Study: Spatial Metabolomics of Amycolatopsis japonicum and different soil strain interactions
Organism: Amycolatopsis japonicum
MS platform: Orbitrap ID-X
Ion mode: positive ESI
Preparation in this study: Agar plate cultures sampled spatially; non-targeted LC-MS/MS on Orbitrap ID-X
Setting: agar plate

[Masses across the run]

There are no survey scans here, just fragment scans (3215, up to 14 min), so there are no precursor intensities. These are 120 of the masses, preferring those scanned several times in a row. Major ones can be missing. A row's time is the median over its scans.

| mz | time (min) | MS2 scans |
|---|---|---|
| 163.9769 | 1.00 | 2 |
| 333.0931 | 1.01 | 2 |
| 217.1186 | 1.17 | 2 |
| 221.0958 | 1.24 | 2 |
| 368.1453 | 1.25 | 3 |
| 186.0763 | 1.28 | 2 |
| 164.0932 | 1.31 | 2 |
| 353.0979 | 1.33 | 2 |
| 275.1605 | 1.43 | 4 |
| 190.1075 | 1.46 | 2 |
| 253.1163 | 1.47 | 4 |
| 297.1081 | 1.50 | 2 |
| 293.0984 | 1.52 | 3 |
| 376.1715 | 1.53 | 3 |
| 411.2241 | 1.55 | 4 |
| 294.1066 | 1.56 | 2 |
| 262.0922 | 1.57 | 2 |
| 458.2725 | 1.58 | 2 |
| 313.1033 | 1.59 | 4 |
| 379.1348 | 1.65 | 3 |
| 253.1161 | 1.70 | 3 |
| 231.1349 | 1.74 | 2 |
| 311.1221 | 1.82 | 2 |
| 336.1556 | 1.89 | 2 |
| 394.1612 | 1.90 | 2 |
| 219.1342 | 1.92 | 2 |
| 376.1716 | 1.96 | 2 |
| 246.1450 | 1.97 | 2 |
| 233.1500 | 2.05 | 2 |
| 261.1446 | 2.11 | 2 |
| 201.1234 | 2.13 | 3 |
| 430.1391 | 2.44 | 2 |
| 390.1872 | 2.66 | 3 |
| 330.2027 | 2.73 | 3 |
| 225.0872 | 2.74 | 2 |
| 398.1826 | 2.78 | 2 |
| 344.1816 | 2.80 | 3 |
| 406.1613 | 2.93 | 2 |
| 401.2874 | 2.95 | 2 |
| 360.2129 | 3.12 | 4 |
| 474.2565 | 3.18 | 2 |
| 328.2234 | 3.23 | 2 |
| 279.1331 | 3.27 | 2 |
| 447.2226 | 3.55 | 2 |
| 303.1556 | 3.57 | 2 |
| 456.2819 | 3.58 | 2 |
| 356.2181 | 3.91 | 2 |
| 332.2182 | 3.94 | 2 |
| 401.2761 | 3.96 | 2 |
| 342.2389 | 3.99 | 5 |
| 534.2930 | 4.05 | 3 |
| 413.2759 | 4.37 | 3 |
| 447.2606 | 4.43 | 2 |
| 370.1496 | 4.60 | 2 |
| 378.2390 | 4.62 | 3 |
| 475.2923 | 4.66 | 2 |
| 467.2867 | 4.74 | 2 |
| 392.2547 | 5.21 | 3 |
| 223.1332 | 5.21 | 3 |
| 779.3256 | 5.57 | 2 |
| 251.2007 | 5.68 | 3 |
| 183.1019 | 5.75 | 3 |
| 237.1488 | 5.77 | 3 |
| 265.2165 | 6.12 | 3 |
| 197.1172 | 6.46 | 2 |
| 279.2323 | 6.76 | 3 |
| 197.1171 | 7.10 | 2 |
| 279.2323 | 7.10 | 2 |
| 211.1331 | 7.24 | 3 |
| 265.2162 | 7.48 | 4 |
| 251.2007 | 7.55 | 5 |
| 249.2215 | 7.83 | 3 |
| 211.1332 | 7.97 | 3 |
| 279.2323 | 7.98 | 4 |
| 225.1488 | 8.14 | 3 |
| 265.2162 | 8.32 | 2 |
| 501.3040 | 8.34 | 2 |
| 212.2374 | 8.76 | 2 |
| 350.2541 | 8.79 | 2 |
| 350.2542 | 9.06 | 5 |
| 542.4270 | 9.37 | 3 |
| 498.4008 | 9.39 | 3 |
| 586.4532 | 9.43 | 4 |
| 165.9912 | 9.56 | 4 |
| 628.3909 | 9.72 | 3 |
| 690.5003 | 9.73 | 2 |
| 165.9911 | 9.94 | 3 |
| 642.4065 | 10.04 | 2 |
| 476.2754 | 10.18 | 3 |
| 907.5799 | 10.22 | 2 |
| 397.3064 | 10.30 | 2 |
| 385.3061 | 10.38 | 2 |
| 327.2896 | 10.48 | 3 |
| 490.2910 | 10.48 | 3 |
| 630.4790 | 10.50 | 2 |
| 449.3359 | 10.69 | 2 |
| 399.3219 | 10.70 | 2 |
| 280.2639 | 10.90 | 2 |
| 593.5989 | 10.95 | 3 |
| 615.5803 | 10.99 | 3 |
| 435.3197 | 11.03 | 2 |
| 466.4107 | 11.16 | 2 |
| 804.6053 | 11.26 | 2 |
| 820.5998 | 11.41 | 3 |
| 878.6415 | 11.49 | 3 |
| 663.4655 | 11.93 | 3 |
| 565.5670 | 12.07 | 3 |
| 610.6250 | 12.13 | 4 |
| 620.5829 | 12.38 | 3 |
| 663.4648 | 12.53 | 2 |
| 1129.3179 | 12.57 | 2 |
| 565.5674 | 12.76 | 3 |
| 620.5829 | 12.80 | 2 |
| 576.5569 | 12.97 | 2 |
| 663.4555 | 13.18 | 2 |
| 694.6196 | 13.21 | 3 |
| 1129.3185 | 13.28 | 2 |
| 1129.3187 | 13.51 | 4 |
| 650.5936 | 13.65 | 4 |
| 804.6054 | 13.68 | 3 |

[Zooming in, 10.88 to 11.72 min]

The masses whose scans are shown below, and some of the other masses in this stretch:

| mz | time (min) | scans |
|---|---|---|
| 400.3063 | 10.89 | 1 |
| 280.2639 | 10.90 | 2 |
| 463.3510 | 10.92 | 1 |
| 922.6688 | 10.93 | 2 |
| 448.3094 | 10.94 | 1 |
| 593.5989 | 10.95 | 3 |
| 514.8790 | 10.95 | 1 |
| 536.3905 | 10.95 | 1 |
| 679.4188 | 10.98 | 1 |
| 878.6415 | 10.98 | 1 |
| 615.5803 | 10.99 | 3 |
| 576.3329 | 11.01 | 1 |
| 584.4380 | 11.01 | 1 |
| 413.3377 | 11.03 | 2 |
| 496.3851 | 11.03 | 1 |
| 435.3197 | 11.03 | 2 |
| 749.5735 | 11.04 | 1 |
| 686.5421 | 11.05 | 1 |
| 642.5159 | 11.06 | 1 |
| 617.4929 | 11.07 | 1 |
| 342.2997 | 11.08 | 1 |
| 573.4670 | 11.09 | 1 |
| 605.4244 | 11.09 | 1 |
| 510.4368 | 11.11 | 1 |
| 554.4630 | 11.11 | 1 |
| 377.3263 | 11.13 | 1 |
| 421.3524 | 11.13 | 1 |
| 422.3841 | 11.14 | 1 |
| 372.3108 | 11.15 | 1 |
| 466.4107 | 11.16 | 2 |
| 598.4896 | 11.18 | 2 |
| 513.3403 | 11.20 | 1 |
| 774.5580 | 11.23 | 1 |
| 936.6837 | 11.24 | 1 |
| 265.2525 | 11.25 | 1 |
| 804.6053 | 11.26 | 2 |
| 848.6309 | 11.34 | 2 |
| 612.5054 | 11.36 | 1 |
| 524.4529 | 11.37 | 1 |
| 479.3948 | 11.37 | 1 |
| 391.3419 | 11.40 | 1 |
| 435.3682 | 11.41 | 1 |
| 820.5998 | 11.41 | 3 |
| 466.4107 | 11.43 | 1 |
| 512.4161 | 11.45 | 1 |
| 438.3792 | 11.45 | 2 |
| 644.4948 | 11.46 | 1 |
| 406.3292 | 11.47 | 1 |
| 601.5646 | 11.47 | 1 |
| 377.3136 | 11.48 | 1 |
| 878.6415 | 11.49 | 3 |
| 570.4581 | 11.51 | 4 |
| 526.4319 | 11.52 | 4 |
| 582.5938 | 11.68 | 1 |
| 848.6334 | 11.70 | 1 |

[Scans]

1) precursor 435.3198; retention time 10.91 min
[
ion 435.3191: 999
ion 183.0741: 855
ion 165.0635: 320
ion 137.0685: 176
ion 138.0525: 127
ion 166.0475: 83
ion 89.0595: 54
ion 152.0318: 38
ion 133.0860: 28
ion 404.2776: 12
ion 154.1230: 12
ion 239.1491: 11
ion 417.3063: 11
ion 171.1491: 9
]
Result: Peaks explained: 183.0741 C6H12N2NaO3+, 165.0635 C6H10N2NaO2+. Best ion formula, uncertain: C23H44N2NaO4+. Confidence 0.78.

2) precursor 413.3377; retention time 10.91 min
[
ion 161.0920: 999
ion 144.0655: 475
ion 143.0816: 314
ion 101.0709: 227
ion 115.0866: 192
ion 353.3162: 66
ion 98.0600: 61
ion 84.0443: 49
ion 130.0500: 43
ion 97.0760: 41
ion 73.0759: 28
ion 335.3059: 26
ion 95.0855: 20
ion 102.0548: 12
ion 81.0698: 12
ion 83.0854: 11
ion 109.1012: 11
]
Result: Fragments: 161.0920 C6H13N2O3+, 144.0655 C6H10NO3+, 143.0816 C6H11N2O2+. C23H45N2O4+; most likely C23H44N2O4 as [M+H]+. No structure assigned. Confidence 0.94. Likely class: Carboxylic acids and derivatives.

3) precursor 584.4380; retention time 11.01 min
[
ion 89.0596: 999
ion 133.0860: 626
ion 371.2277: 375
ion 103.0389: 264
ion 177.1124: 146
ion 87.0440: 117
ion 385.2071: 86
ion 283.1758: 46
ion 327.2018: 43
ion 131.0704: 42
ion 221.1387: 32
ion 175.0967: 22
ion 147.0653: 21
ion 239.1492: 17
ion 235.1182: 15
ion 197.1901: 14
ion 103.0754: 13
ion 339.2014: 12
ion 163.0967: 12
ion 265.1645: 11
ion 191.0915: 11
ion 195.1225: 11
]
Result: Assigned ions: 371.2277 C16H35O9+, 133.0860 C6H13O3+, 89.0596 C4H9O2+. C29H62NO10+; most likely C29H58O10 as [M+NH4]+. No structure assigned. Confidence 0.99.
Structure candidates for C29H58O10 [M+NH4]+, most likely first: CCCCCCCCCCCCC(=O)OCCOCCOCCOCCOCCOCCOCCOCCO (in silico) 0.11; not listed 0.89

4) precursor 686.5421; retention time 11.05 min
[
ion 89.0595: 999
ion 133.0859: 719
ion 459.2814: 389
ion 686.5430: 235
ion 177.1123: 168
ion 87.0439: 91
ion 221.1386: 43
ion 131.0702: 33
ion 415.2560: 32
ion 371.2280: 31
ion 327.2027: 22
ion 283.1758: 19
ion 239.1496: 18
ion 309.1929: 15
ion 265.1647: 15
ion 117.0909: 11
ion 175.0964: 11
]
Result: C35H76NO11+; most likely C35H72O11 as [M+NH4]+. No structure assigned. Confidence 0.92.
Structure candidates for C35H72O11 [M+NH4]+, most likely first: CCCCCCCCCCCCCCCOCCOCCOCCOCCOCCOCCOCCOCCOCCOCCO 0.33; CCCCCCCCCCCCCC(C)OCCOCCOCCOCCOCCOCCOCCOCCOCCOCCO (in silico) 0.04; not listed 0.63

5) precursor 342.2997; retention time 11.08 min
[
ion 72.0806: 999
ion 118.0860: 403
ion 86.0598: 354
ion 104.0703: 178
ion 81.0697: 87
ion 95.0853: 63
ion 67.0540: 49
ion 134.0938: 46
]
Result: Peaks explained: 118.0860 C5H12NO2+, 104.0703 C4H10NO2+, 86.0598 C4H8NO+, 72.0806 C4H10N+. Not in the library, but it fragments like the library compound (CCCCCCCCCCCCCCCC(=O)NC(C(=O)O)C(C)C) offset by -14.0157 = -CH2. Formula C20H39NO3, [M+H]+. Likely change: one CH2 fewer (demethylated form or lower homolog). The formula is firmer than the structure.

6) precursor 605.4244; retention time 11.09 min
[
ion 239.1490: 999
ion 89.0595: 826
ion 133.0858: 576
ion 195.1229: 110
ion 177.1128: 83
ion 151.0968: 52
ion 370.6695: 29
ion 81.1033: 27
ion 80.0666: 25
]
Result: Tentatively Polidocanol, CCCCCCCCCCCCOCCOCCOCCOCCOCCOCCOCCOCCOCCO or a related isomer (C30H62O10, [M+Na]+). This ion alone may not settle the call. Confidence 0.61.

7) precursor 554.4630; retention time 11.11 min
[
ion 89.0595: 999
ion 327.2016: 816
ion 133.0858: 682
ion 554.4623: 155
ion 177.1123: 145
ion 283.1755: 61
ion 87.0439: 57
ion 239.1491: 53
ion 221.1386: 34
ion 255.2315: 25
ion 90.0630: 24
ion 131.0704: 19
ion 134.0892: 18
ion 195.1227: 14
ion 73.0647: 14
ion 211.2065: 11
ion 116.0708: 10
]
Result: C29H64NO8+; most likely C29H60O8 as [M+NH4]+. No structure assigned. Confidence 0.99.
Structure candidates for C29H60O8 [M+NH4]+, most likely first: CCCCCCCCCCCCCCCOCCOCCOCCOCCOCCOCCOCCO 0.24; CCCCCCCCCCCCCC(C)OCCOCCOCCOCCOCCOCCOCCO (in silico) 0.06; not listed 0.70

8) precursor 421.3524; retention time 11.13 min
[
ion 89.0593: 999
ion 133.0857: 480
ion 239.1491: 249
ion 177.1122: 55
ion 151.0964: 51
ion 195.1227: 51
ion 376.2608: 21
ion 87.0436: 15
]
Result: Assigned product ions: 239.1491 C10H23O6+, 195.1227 C8H19O5+, 151.0964 C6H15O4+. C23H49O6+; most likely C23H48O6 as [M+H]+. No structure assigned. Confidence 0.99.
Structure candidates for C23H48O6 [M+H]+, most likely first: 2-[2-[2-[2-(2-tridecoxyethoxy)ethoxy]ethoxy]ethoxy]ethanol, CCCCCCCCCCCCCOCCOCCOCCOCCOCCO 0.16; CCCCCCCCCCCC(C)OCCOCCOCCOCCOCCO (in silico) 0.08; not listed 0.76

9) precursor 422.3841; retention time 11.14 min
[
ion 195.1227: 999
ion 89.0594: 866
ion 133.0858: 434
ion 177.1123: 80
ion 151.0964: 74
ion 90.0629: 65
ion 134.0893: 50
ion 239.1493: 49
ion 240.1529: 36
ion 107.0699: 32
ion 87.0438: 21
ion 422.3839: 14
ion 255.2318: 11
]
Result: Fragments: 195.1227 C8H19O5+, 151.0964 C6H15O4+. C23H52NO5+; most likely C23H48O5 as [M+NH4]+. No structure assigned. Confidence 0.93.
Structure candidates for C23H48O5 [M+NH4]+, most likely first: 2-[2-[2-(2-pentadecoxyethoxy)ethoxy]ethoxy]ethanol, CCCCCCCCCCCCCCCOCCOCCOCCOCCO 0.48; not listed 0.52

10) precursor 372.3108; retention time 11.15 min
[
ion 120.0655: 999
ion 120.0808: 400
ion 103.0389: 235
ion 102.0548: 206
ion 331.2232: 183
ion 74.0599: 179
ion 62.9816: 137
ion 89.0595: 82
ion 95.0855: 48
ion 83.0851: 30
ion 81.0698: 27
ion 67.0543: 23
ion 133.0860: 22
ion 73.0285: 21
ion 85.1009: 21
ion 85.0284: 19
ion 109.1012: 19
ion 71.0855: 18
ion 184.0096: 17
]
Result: Peaks explained: 120.0808 C8H10N+, 120.0655 C4H10NO3+, 103.0389 C4H7O3+. Composition C21H42NO4+; not identified further. Confidence 1.00.

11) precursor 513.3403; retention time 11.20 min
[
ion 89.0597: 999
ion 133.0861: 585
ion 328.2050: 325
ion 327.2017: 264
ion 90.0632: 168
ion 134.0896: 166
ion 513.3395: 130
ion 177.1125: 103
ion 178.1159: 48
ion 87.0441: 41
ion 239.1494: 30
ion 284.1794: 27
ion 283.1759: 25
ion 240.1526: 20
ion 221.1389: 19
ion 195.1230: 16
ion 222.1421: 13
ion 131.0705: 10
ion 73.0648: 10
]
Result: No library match. No formula scored well. Fragments with one fitting formula: 133.0861 C6H13O3+, 89.0597 C4H9O2+. Commonly read as 133.0861 (polyethylene glycol unit), 89.0597 (polyethylene glycol unit), though other structures fit.

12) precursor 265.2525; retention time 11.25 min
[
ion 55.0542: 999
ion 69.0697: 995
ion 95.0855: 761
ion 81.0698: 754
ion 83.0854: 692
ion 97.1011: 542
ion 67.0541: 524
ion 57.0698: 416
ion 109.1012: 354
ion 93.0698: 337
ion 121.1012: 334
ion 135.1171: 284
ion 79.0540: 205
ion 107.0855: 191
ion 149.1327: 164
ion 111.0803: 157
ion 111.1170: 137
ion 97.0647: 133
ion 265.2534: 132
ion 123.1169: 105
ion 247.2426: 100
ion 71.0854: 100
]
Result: Peaks explained: 97.1011 C7H13+, 95.0855 C7H11+, 83.0854 C6H11+, 81.0698 C6H9+, 69.0697 C5H9+, 55.0542 C4H7+. FA 18:1, C18H34O2, [M+H-H2O]+ (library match).

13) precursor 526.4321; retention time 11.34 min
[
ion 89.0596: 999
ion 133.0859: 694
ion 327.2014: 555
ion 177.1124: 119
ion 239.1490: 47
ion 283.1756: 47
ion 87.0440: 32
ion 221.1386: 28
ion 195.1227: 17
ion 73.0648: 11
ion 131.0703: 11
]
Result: C27H60NO8+; most likely C27H56O8 as [M+NH4]+. No structure assigned. Confidence 0.99. Likely class: Organooxygen compounds.
Structure candidates for C27H56O8 [M+NH4]+, most likely first: CCCCCCCCCCCCCOCCOCCOCCOCCOCCOCCOCCO 0.19; CCCCCCCCCCCC(C)OCCOCCOCCOCCOCCOCCOCCO (in silico) 0.10; not listed 0.71

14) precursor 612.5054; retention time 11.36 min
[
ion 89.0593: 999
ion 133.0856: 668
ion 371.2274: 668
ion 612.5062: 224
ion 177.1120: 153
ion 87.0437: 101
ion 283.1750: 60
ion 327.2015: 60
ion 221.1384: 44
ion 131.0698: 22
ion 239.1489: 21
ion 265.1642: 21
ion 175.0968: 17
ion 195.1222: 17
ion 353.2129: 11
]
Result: Assigned ions: 371.2274 C16H35O9+, 327.2015 C14H31O8+, 283.1750 C12H27O7+, 87.0437 C4H7O2+. C32H70NO9+; most likely C32H66O9 as [M+NH4]+. No structure assigned. Confidence 0.95.
Structure candidates for C32H66O9 [M+NH4]+, most likely first: CCCCCCCCCCCCCCCCOCCOCCOCCOCCOCCOCCOCCOCCO 0.49; CCCCCCCCCCCCCCC(C)OCCOCCOCCOCCOCCOCCOCCOCCO (in silico) 0.03; not listed 0.48

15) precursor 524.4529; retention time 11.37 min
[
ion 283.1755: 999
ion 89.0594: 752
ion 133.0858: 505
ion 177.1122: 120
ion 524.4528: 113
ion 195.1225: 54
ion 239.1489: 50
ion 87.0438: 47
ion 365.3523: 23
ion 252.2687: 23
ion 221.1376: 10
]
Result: Fragments: 283.1755 C12H27O7+, 195.1225 C8H19O5+. C28H62NO7+; most likely C28H58O7 as [M+NH4]+. No structure assigned. Confidence 0.94.
Structure candidates for C28H58O7 [M+NH4]+, most likely first: CCCCCCCCCCCCCCCCOCCOCCOCCOCCOCCOCCO 0.45; CCCCCCCCCCCCCCC(C)OCCOCCOCCOCCOCCOCCO (in silico) 0.04; not listed 0.51

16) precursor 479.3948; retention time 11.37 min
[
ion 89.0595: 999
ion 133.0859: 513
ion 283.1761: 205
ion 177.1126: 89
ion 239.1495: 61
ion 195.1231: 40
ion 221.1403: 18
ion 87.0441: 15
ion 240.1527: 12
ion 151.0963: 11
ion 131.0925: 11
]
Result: Assigned ions: 283.1761 C12H27O7+, 239.1495 C10H23O6+, 195.1231 C8H19O5+. C26H55O7+; most likely C26H54O7 as [M+H]+. No structure assigned. Confidence 0.98.
Structure candidates for C26H54O7 [M+H]+, most likely first: 3,6,9,12,15,18-Hexaoxadotriacontan-1-ol, CCCCCCCCCCCCCCOCCOCCOCCOCCOCCOCCO 0.29; CCCCCCCCCCCCC(C)OCCOCCOCCOCCOCCOCCO (in silico) 0.05; not listed 0.66

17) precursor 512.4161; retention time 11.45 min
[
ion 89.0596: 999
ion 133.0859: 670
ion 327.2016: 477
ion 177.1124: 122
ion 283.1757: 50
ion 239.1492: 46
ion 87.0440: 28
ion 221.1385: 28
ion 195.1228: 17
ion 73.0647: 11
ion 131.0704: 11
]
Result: Fragment formulas: 327.2016 C14H31O8+, 283.1757 C12H27O7+, 239.1492 C10H23O6+, 177.1124 C8H17O4+, 133.0859 C6H13O3+, 89.0596 C4H9O2+. C26H58NO8+; most likely C26H54O8 as [M+NH4]+. No structure assigned. Confidence 0.96.

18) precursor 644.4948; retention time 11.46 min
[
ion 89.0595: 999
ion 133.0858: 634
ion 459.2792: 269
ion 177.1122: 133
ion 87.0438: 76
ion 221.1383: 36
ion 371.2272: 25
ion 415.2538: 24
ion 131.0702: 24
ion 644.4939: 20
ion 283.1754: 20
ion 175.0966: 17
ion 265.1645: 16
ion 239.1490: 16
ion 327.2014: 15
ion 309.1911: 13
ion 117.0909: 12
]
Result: Fragment formulas: 133.0858 C6H13O3+, 89.0595 C4H9O2+. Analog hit: Polidocanol | CCCCCCCCCCCCOCCOCCOCCOCCOCCOCCOCCOCCOCCO | [M+NH4]+ | delta +44.0262 | +C2H4O. Likely C32H66O11, observed as [M+NH4]+. The formula is firmer than the structure.

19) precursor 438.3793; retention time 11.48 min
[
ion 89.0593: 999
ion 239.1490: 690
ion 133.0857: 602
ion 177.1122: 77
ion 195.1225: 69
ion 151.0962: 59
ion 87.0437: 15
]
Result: Fragments: 239.1490 C10H23O6+, 195.1225 C8H19O5+, 151.0962 C6H15O4+. C23H52NO6+; most likely C23H48O6 as [M+NH4]+. No structure assigned. Confidence 0.90.
Structure candidates for C23H48O6 [M+NH4]+, most likely first: 2-[2-[2-[2-(2-tridecoxyethoxy)ethoxy]ethoxy]ethoxy]ethanol, CCCCCCCCCCCCCOCCOCCOCCOCCOCCO 0.13; CCCCCCCCCCCC(C)OCCOCCOCCOCCOCCO (in silico) 0.08; CCCCCCCC(CCCCC)OCCOCCOCCOCCOCCO 0.03; not listed 0.76

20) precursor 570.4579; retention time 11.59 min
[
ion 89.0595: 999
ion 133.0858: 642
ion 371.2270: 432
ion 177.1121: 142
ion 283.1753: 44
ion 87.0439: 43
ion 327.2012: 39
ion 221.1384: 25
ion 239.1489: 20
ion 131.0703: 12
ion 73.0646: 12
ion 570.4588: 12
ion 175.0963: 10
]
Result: Assigned ions: 371.2270 C16H35O9+, 283.1753 C12H27O7+, 177.1121 C8H17O4+, 133.0858 C6H13O3+, 89.0595 C4H9O2+, 87.0439 C4H7O2+. C29H64NO9+; most likely C29H60O9 as [M+NH4]+. No structure assigned. Confidence 0.96.
Structure candidates for C29H60O9 [M+NH4]+, most likely first: CCCCCCCCCCCC(C)OCCOCCOCCOCCOCCOCCOCCOCCO 0.26; CCCCCCCCCCCCCOCCOCCOCCOCCOCCOCCOCCOCCO 0.14; CCCCCCCCCCC(CC)OCCOCCOCCOCCOCCOCCOCCOCCO (in silico) 0.04; CCCCCCC(CCCCCC)OCCOCCOCCOCCOCCOCCOCCOCCO (in silico) 0.03; not listed 0.53

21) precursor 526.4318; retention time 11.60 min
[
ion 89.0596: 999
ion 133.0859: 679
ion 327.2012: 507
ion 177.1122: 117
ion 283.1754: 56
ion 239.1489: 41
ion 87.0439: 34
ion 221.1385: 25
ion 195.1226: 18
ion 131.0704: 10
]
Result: Peaks explained: 327.2012 C14H31O8+, 283.1754 C12H27O7+, 239.1489 C10H23O6+. C27H60NO8+; most likely C27H56O8 as [M+NH4]+. No structure assigned. Confidence 0.99. Likely class: Organooxygen compounds.
Structure candidates for C27H56O8 [M+NH4]+, most likely first: CCCCCCCCCCCCCOCCOCCOCCOCCOCCOCCOCCO 0.19; CCCCCCCCCCCC(C)OCCOCCOCCOCCOCCOCCOCCO (in silico) 0.10; not listed 0.71

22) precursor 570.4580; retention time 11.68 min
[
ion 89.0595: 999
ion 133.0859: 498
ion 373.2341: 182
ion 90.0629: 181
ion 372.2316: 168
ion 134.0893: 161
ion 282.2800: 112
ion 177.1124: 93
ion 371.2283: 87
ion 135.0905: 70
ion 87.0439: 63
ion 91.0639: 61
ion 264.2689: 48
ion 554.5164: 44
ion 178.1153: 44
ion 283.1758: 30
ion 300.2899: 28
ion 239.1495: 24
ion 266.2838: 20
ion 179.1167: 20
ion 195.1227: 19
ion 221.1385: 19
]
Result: Assigned product ions: 282.2800 C18H36NO+, 133.0859 C6H13O3+, 89.0595 C4H9O2+. C29H64NO9+; most likely C29H60O9 as [M+NH4]+. No structure assigned. Confidence 0.93.
Structure candidates for C29H60O9 [M+NH4]+, most likely first: CCCCCCCCCCCC(C)OCCOCCOCCOCCOCCOCCOCCOCCO 0.26; CCCCCCCCCCCCCOCCOCCOCCOCCOCCOCCOCCOCCO 0.14; CCCCCCCCCCC(CC)OCCOCCOCCOCCOCCOCCOCCOCCO (in silico) 0.04; CCCCCCC(CCCCCC)OCCOCCOCCOCCOCCOCCOCCOCCO (in silico) 0.03; not listed 0.53

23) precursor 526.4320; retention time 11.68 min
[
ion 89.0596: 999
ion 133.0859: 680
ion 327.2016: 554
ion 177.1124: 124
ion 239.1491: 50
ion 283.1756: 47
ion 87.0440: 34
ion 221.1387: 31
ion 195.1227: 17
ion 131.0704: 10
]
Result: Fragments: 327.2016 C14H31O8+, 239.1491 C10H23O6+. C27H60NO8+; most likely C27H56O8 as [M+NH4]+. No structure assigned. Confidence 0.99. Likely class: Organooxygen compounds.
Structure candidates for C27H56O8 [M+NH4]+, most likely first: CCCCCCCCCCCCCOCCOCCOCCOCCOCCOCCOCCO 0.19; CCCCCCCCCCCC(C)OCCOCCOCCOCCOCCOCCOCCO (in silico) 0.10; not listed 0.71

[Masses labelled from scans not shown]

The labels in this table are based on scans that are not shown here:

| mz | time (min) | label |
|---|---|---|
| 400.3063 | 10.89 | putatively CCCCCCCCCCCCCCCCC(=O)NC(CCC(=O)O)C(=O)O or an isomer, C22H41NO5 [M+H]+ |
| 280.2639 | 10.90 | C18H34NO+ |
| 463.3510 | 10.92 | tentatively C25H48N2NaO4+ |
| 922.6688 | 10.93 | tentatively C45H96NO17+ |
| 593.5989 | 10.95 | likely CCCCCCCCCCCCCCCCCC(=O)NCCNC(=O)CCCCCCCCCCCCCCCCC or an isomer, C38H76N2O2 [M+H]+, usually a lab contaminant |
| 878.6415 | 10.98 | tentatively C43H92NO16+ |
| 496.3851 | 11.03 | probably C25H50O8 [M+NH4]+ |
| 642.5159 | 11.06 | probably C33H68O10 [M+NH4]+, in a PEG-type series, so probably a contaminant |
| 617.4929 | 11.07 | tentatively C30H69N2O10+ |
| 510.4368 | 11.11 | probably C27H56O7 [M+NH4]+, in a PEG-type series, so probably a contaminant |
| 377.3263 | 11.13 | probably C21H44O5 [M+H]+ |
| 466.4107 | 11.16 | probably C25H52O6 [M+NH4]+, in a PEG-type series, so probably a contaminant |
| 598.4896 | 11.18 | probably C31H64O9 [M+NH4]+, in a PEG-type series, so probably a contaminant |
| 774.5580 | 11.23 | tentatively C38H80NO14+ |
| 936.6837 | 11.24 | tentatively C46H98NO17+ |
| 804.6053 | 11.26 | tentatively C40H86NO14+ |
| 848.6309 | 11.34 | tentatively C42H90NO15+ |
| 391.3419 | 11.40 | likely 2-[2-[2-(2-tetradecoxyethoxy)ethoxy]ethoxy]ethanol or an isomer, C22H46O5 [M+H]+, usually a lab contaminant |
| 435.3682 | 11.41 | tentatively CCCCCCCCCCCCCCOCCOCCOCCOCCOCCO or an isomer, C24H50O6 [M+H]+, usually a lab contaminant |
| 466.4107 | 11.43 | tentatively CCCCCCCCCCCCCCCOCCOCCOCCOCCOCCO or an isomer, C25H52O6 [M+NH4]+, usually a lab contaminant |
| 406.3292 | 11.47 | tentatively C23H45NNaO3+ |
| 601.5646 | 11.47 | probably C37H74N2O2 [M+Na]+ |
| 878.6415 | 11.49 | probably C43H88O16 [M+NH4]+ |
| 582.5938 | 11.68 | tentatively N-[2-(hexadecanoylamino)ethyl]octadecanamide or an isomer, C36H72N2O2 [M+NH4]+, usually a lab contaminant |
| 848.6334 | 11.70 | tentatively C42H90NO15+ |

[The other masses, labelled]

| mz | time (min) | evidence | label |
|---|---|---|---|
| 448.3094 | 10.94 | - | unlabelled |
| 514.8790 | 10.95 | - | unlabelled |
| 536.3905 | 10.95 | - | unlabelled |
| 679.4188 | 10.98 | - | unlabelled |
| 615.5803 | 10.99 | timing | probably [M+Na]+ of the molecule that gives 593.5989 (C38H76N2O2), usually a lab contaminant |
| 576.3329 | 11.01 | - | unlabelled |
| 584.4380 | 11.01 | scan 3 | probably C29H58O10 [M+NH4]+ |
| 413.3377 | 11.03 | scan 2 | probably C23H44N2O4 [M+H]+ |
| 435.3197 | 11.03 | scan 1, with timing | probably [M+Na]+ of the molecule that gives 413.3377 (C23H44N2O4) |
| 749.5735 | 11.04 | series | probably a PEG-type polymer or detergent, one of a series with steps of C2H4O |
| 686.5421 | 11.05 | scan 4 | probably C35H72O11 [M+NH4]+, in a PEG-type series, so probably a contaminant |
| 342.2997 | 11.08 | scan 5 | probably C20H39NO3 [M+H]+ |
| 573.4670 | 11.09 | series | probably a PEG-type polymer or detergent, one of a series with steps of C2H4O |
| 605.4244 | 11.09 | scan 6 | tentatively Polidocanol or an isomer, C30H62O10 [M+Na]+, usually a lab contaminant |
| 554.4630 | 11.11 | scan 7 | probably C29H60O8 [M+NH4]+, in a PEG-type series, so probably a contaminant |
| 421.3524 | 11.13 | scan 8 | probably C23H48O6 [M+H]+ |
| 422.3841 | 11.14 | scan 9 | probably C23H48O5 [M+NH4]+, in a PEG-type series, so probably a contaminant |
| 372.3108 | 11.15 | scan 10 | C21H42NO4+ |
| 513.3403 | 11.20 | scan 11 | unlabelled |
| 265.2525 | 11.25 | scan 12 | putatively FA 18:1, C18H34O2 [M+H-H2O]+ |
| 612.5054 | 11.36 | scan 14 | probably C32H66O9 [M+NH4]+, in a PEG-type series, so probably a contaminant |
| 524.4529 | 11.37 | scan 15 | probably C28H58O7 [M+NH4]+, in a PEG-type series, so probably a contaminant |
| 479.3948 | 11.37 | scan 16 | probably C26H54O7 [M+H]+ |
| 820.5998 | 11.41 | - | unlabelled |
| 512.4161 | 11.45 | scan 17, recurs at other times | probably C26H54O8 [M+NH4]+ (perhaps background, or a peak's tail) |
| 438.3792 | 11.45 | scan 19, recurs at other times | probably C23H48O6 [M+NH4]+ (perhaps background, or a peak's tail) |
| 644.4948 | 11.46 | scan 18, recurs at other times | probably C32H66O11 [M+NH4]+ (perhaps background, or a peak's tail) |
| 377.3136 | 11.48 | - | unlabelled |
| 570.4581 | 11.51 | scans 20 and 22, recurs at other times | probably C29H60O9 [M+NH4]+ (perhaps background, or a peak's tail) |
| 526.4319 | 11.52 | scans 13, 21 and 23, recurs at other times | probably C27H56O8 [M+NH4]+ (perhaps background, or a peak's tail) |

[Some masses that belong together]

- At 10.95 min, 2 masses probably come from one molecule, likely CCCCCCCCCCCCCCCCCC(=O)NCCNC(=O)CCCCCCCCCCCCCCCCC or an isomer (C38H76N2O2), usually a lab contaminant: 593.5989 [M+H]+ and 615.5803 [M+Na]+.
- At 11.03 min, 2 masses probably come from one molecule, C23H44N2O4: 413.3377 [M+H]+ and 435.3197 [M+Na]+.